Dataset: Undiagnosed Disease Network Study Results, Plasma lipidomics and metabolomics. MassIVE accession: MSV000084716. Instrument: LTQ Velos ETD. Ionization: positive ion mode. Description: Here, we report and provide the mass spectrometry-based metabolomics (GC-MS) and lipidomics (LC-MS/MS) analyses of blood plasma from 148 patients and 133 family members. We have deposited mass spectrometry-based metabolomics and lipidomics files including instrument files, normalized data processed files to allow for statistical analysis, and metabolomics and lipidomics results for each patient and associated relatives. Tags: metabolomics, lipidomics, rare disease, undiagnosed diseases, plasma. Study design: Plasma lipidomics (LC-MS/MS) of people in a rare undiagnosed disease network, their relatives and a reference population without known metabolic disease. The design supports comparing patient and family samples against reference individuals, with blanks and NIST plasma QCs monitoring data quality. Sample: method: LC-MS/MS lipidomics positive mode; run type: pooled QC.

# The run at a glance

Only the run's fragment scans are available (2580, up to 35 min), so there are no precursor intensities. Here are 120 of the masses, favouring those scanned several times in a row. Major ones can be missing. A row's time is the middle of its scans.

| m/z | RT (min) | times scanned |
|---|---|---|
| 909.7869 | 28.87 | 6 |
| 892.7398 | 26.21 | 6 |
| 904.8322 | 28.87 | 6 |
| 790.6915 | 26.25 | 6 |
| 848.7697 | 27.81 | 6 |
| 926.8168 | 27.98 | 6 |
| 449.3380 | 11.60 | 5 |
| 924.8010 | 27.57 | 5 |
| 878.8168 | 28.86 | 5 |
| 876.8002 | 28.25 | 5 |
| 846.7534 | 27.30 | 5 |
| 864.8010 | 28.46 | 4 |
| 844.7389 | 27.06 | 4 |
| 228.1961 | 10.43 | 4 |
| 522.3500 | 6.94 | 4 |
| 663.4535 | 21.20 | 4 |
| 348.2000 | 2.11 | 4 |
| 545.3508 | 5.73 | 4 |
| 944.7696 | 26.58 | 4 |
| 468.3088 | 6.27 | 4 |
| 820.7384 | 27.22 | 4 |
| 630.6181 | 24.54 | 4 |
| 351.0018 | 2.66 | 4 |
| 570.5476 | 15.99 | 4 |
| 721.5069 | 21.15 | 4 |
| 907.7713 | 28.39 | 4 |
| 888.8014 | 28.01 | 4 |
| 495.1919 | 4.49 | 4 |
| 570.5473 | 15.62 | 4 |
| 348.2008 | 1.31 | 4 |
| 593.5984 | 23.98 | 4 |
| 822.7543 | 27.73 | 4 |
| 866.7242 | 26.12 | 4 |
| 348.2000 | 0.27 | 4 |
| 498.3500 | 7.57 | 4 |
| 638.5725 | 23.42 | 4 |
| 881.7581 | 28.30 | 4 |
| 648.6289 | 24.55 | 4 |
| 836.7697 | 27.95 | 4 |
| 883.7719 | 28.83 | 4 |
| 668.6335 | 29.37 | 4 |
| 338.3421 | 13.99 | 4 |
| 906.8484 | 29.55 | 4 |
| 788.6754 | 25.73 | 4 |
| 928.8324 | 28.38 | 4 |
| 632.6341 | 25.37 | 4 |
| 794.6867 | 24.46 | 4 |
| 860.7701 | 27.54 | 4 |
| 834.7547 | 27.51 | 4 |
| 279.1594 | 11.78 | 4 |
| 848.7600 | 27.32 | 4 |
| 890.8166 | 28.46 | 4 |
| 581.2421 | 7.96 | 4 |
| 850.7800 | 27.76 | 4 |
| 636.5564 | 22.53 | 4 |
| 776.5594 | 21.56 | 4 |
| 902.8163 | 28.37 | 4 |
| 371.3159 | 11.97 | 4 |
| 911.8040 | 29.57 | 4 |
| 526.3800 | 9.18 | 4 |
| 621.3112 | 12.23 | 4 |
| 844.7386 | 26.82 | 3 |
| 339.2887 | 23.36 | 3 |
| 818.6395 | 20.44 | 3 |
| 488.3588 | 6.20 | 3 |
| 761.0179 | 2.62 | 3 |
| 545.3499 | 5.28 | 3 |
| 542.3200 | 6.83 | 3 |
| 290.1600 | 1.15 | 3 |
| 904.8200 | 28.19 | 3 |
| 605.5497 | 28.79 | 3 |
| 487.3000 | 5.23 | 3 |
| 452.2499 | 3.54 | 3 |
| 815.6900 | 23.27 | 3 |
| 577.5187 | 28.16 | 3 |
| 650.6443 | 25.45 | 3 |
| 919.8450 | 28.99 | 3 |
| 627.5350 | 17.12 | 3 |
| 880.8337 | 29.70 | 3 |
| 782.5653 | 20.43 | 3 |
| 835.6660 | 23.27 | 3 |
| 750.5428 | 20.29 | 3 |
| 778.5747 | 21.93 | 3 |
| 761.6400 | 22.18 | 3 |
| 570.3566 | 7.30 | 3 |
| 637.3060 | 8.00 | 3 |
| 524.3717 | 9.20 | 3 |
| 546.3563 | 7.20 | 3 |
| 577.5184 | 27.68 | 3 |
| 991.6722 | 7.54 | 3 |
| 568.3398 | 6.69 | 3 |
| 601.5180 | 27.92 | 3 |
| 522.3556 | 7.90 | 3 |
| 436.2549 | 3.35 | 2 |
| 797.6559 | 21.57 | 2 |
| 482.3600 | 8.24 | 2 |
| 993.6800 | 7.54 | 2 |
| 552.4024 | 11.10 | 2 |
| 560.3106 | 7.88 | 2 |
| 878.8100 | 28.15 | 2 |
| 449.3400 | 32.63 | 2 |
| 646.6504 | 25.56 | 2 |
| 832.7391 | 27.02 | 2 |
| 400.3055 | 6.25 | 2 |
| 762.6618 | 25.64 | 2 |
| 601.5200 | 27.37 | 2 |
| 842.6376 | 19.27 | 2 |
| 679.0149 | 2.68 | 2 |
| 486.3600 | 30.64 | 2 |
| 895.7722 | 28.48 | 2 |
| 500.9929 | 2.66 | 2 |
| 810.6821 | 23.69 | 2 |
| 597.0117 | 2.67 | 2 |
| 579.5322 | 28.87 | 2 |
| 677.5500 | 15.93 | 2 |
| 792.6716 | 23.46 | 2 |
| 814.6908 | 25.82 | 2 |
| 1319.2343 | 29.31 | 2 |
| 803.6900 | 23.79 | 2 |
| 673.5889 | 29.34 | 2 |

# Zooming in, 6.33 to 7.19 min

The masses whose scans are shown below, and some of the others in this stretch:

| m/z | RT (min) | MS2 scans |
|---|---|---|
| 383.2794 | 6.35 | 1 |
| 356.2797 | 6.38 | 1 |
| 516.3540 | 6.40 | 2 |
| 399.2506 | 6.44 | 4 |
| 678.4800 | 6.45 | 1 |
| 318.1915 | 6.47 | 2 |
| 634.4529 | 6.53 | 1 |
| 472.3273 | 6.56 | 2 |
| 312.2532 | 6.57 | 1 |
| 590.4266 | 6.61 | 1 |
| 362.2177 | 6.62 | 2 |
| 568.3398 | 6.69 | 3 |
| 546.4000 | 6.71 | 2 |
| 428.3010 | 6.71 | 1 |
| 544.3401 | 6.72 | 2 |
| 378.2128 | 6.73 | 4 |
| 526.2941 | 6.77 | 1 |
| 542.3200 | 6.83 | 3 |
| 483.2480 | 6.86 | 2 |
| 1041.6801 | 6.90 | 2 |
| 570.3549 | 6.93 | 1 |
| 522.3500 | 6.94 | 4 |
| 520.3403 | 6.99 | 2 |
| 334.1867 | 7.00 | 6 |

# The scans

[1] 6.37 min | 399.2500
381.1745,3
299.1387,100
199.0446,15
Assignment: Ion formula C18H40O7P+; adduct and structure open. This scan alone may not settle the call. Some main peaks are unassigned, so the spectrum may be mixed.

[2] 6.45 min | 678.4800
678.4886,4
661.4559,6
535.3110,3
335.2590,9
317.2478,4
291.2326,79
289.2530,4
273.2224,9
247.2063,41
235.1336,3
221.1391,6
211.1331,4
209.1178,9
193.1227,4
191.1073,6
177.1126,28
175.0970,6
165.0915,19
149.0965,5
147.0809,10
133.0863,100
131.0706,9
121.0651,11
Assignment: Tentatively CCCCCCCCCc1ccc(OCCOCCOCCOCCOCCOCCOCCOCCOCCOCCO)cc1 or a related isomer (C35H64O11, [M+NH4]+). Likely class: Phenol ethers.
Peak formulas, by exact mass:
  661.4559: C35H65O11+ (NH3 lost)
  335.2590: C21H35O3+
  291.2326: C19H31O2+
  273.2224: C19H29O+
  247.2063: C17H27O+
  221.1391: C10H21O5+
  209.1178: C12H17O3+
  191.1073: C12H15O2+
  177.1126: C8H17O4+
  175.0970: C8H15O4+
  165.0915: C10H13O2+
  149.0965: C10H13O+
  147.0809: C10H11O+
  133.0863: C6H13O3+
  131.0706: C6H11O3+
  121.0651: C8H9O+
Structure candidates for C35H64O11 [M+NH4]+, most likely first:
  CCCCCCCCCc1ccc(OCCOCCOCCOCCOCCOCCOCCOCCOCCOCCO)cc1, p=0.34
  CC(C)CC(C)CC(C)c1ccc(OCCOCCOCCOCCOCCOCCOCCOCCOCCOCCO)cc1, p=0.06
  CCC(C)CCC(CC)c1ccc(OCCOCCOCCOCCOCCOCCOCCOCCOCCOCCO)cc1, p=0.06
  CCCCCCC(C)(C)c1ccc(OCCOCCOCCOCCOCCOCCOCCOCCOCCOCCO)cc1, p=0.04
  CC(C)CCCCCCc1ccc(OCCOCCOCCOCCOCCOCCOCCOCCOCCOCCO)cc1, p=0.03
  none of these, p=0.47

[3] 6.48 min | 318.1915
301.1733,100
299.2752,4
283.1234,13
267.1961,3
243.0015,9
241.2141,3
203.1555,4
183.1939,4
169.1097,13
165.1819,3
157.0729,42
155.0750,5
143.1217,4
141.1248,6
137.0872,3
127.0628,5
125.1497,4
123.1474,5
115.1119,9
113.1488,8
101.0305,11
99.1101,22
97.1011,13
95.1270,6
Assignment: Ion formula C15H28NO6+; adduct and structure open. This scan alone may not settle the call.

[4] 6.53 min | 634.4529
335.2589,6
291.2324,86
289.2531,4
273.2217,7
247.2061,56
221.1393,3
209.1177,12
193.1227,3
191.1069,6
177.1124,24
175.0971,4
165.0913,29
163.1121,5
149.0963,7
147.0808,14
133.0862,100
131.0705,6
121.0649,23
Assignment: Tentatively Nonoxynol-9, CCCCCCCCCc1ccc(OCCOCCOCCOCCOCCOCCOCCOCCOCCO)cc1 (C33H60O10, [M+NH4]+). Likely class: Phenol ethers.
Peak formulas, by exact mass:
  335.2589: C21H35O3+
  291.2324: C19H31O2+
  289.2531: C20H33O+
  273.2217: C19H29O+
  247.2061: C17H27O+
  209.1177: C12H17O3+
  191.1069: C12H15O2+
  177.1124: C8H17O4+
  165.0913: C10H13O2+
  163.1121: C11H15O+
  149.0963: C10H13O+
  147.0808: C10H11O+
  133.0862: C6H13O3+
  131.0705: C6H11O3+
  121.0649: C8H9O+
Structure candidates for C33H60O10 [M+NH4]+, most likely first:
  Nonoxynol-9, CCCCCCCCCc1ccc(OCCOCCOCCOCCOCCOCCOCCOCCOCCO)cc1, p=0.52
  CCC(C)CCC(CC)c1ccc(OCCOCCOCCOCCOCCOCCOCCOCCOCCO)cc1, p=0.07
  CCC(C)CC(C)(CC)c1ccc(OCCOCCOCCOCCOCCOCCOCCOCCOCCO)cc1, p=0.06
  CCCCCCC(C)(C)c1ccc(OCCOCCOCCOCCOCCOCCOCCOCCOCCO)cc1, p=0.05
  none of these, p=0.30

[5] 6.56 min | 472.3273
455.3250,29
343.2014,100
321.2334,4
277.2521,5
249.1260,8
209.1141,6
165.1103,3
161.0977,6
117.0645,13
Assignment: Ion formula C25H46NO7+; adduct and structure open. This scan alone may not settle the call.

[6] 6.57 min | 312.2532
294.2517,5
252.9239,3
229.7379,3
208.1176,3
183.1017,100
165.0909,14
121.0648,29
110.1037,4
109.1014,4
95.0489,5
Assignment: [M+NH4]+ of C18H30O3, probably NP-40, CC(C)(C)CC(C)(C)c1ccc(OCCOCCO)cc1.
Peak formulas, by exact mass:
  183.1017: C10H15O3+ (piece *c1ccc(OCCOCCO)cc1)
  165.0909: C10H13O2+
  121.0648: C8H9O+
  95.0489: C6H7O+
Structure candidates for C18H30O3 [M+NH4]+, most likely first:
  NP-40, CC(C)(C)CC(C)(C)c1ccc(OCCOCCO)cc1, p=0.75
  none of these, p=0.25

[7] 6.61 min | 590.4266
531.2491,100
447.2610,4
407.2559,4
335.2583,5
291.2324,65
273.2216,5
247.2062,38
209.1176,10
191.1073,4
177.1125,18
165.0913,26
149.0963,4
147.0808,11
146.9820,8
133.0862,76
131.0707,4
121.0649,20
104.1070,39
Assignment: Ion formula C31H60NO9+; adduct and structure open. Likely class: Phenol ethers.
Peak formulas, by exact mass:
  447.2610: C22H39O9+ (C9H21N lost)
  291.2324: C19H31O2+
  273.2216: C19H29O+
  247.2062: C17H27O+
  209.1176: C12H17O3+
  191.1073: C12H15O2+
  165.0913: C10H13O2+
  149.0963: C10H13O+
  147.0808: C10H11O+
  121.0649: C8H9O+

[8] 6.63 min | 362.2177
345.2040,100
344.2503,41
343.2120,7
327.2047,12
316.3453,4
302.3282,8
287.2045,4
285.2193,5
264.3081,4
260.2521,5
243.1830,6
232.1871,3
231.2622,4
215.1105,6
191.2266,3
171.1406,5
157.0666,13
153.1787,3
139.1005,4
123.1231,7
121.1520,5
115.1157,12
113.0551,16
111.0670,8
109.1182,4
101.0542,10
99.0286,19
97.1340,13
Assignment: Ion formula C17H32NO7+; adduct and structure open. This scan alone may not settle the call.

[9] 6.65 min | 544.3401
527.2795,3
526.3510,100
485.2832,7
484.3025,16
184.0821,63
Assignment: Ion formula C28H51NO7P+; adduct and structure open. This scan alone may not settle the call. Some main peaks are unassigned, so the spectrum may be mixed.

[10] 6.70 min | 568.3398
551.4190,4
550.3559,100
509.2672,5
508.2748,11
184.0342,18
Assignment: Ion formula probably C30H51NO7P+. This scan alone may not settle the call. Some main peaks are unassigned, so the spectrum may be mixed.

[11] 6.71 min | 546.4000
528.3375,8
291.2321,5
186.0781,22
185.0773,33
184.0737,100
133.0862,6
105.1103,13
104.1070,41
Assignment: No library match. No confident formula. Small ions: 133.0862 C6H13O3+, 104.1070 C5H14NO+. Possible markers: 104.1070 (choline).

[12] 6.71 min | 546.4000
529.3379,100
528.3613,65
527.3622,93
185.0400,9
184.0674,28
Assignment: Ion formula C29H56NO8+; adduct and structure open. This scan alone may not settle the call. Some main peaks are unassigned, so the spectrum may be mixed.

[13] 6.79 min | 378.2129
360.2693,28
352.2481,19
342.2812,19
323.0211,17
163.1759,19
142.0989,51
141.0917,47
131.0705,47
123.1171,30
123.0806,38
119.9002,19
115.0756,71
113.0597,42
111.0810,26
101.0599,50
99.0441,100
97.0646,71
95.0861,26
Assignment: Ion formula probably C17H32NO8+. This spectrum alone may not be enough to confirm it.
Peak formulas, by exact mass:
  141.0917: C8H13O2+
  131.0705: C6H11O3+
  123.1171: C9H15+
  123.0806: C8H11O+
  115.0756: C6H11O2+
  113.0597: C6H9O2+
  111.0810: C7H11O+
  101.0599: C5H9O2+
  99.0441: C5H7O2+
  97.0646: C6H9O+
  95.0861: C7H11+

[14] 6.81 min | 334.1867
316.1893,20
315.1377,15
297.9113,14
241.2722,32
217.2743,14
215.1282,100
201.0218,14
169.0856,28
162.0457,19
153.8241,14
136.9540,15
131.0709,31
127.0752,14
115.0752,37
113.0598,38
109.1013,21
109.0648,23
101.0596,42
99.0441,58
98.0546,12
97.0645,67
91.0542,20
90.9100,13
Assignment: C15H28NO7+; most likely C15H24O7 as [M+NH4]+. No structure assigned. This scan alone may not settle the call.
Peak formulas, by exact mass:
  215.1282: C11H19O4+ (C4H9NO3 lost)
  169.0856: C9H13O3+ (C6H15NO4 lost)
  131.0709: C6H11O3+
  127.0752: C7H11O2+
  115.0752: C6H11O2+
  113.0598: C6H9O2+
  109.1013: C8H13+
  109.0648: C7H9O+
  101.0596: C5H9O2+
  99.0441: C5H7O2+
  97.0645: C6H9O+
  91.0542: C7H7+

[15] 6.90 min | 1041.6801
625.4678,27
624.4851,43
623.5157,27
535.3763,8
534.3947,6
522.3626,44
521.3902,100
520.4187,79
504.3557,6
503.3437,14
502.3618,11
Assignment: Ion formula probably C52H101N2O14P2+. The selected precursor is its M+2 isotope peak.

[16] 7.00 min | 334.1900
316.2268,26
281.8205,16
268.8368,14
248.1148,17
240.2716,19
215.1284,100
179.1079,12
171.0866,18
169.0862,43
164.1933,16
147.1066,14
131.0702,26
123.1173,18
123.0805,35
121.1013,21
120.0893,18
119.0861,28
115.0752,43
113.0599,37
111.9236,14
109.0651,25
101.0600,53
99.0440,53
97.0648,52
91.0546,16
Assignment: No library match. No confident formula. Small ions: 123.1173 C9H15+, 123.0805 C8H11O+, 121.1013 C9H13+, 119.0861 C9H11+, 113.0599 C6H9O2+, 109.0651 C7H9O+, 101.0600 C5H9O2+, 97.0648 C6H9O+, 91.0546 C7H7+. Possible markers: 91.0546 (benzyl or tropylium).

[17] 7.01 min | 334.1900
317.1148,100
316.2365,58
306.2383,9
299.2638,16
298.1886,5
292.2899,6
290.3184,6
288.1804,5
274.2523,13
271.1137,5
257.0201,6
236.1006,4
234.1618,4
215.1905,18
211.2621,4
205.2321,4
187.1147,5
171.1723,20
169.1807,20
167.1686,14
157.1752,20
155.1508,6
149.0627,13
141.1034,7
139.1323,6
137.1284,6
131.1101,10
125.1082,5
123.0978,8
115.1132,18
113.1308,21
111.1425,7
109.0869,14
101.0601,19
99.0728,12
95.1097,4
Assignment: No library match. No confident formula. Small ions: 125.1082 C7H13N2+, 101.0601 C5H9O2+.

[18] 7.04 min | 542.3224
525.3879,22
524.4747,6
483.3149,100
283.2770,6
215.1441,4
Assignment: Ion formula C26H50NNaO7P+; adduct and structure open. This scan alone may not settle the call.

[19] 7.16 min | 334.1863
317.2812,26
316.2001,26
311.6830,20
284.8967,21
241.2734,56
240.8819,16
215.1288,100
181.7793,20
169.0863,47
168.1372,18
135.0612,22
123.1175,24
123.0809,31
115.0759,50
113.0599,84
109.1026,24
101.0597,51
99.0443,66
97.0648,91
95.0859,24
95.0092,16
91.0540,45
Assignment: Ion formula probably C15H28NO7+. This scan alone may not settle the call.
Peak formulas, by exact mass:
  215.1288: C11H19O4+ (C4H9NO3 lost)
  169.0863: C9H13O3+ (C6H15NO4 lost)
  123.1175: C9H15+
  123.0809: C8H11O+
  115.0759: C6H11O2+
  113.0599: C6H9O2+
  101.0597: C5H9O2+
  99.0443: C5H7O2+
  97.0648: C6H9O+
  95.0859: C7H11+
  91.0540: C7H7+

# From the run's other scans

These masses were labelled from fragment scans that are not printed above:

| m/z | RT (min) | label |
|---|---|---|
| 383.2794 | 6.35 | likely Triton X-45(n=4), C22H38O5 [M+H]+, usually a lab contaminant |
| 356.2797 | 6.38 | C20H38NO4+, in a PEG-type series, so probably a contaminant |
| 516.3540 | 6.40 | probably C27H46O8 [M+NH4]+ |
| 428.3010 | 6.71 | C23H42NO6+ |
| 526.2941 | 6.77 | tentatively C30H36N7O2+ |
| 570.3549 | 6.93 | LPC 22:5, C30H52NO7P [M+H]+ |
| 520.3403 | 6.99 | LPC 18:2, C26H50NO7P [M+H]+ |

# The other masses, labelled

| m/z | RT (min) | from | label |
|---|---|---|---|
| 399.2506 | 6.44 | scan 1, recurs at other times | probably C18H40O7P+ (the spectrum may be mixed) (perhaps background, or a peak's tail) |
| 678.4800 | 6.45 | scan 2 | tentatively CCCCCCCCCc1ccc(OCCOCCOCCOCCOCCOCCOCCOCCOCCOCCO)cc1 or an isomer, C35H64O11 [M+NH4]+, usually a lab contaminant |
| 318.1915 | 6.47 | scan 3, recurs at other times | probably C15H28NO6+ (perhaps background, or a peak's tail) |
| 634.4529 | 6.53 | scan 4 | tentatively Nonoxynol-9, C33H60O10 [M+NH4]+, usually a lab contaminant |
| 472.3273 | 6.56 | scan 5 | probably C25H46NO7+ |
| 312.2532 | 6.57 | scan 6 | likely NP-40, C18H30O3 [M+NH4]+, usually a lab contaminant |
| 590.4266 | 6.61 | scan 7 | C31H60NO9+ |
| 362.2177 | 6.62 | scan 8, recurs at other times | probably C17H32NO7+ (perhaps background, or a peak's tail) |
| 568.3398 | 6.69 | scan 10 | tentatively C30H51NO7P+ (the spectrum may be mixed) |
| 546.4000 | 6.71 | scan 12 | probably C29H56NO8+ (the spectrum may be mixed) |
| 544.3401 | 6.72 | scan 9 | probably C28H51NO7P+ (the spectrum may be mixed) |
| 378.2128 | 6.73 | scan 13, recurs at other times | tentatively C17H32NO8+ (perhaps background, or a peak's tail) |
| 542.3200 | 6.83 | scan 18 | probably C26H50NNaO7P+ |
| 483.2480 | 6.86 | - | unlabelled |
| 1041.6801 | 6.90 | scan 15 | perhaps an isotope peak of C52H101N2O14P2+ |
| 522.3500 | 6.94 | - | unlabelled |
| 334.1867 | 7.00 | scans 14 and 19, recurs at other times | probably C15H24O7 [M+NH4]+ (perhaps background, or a peak's tail) |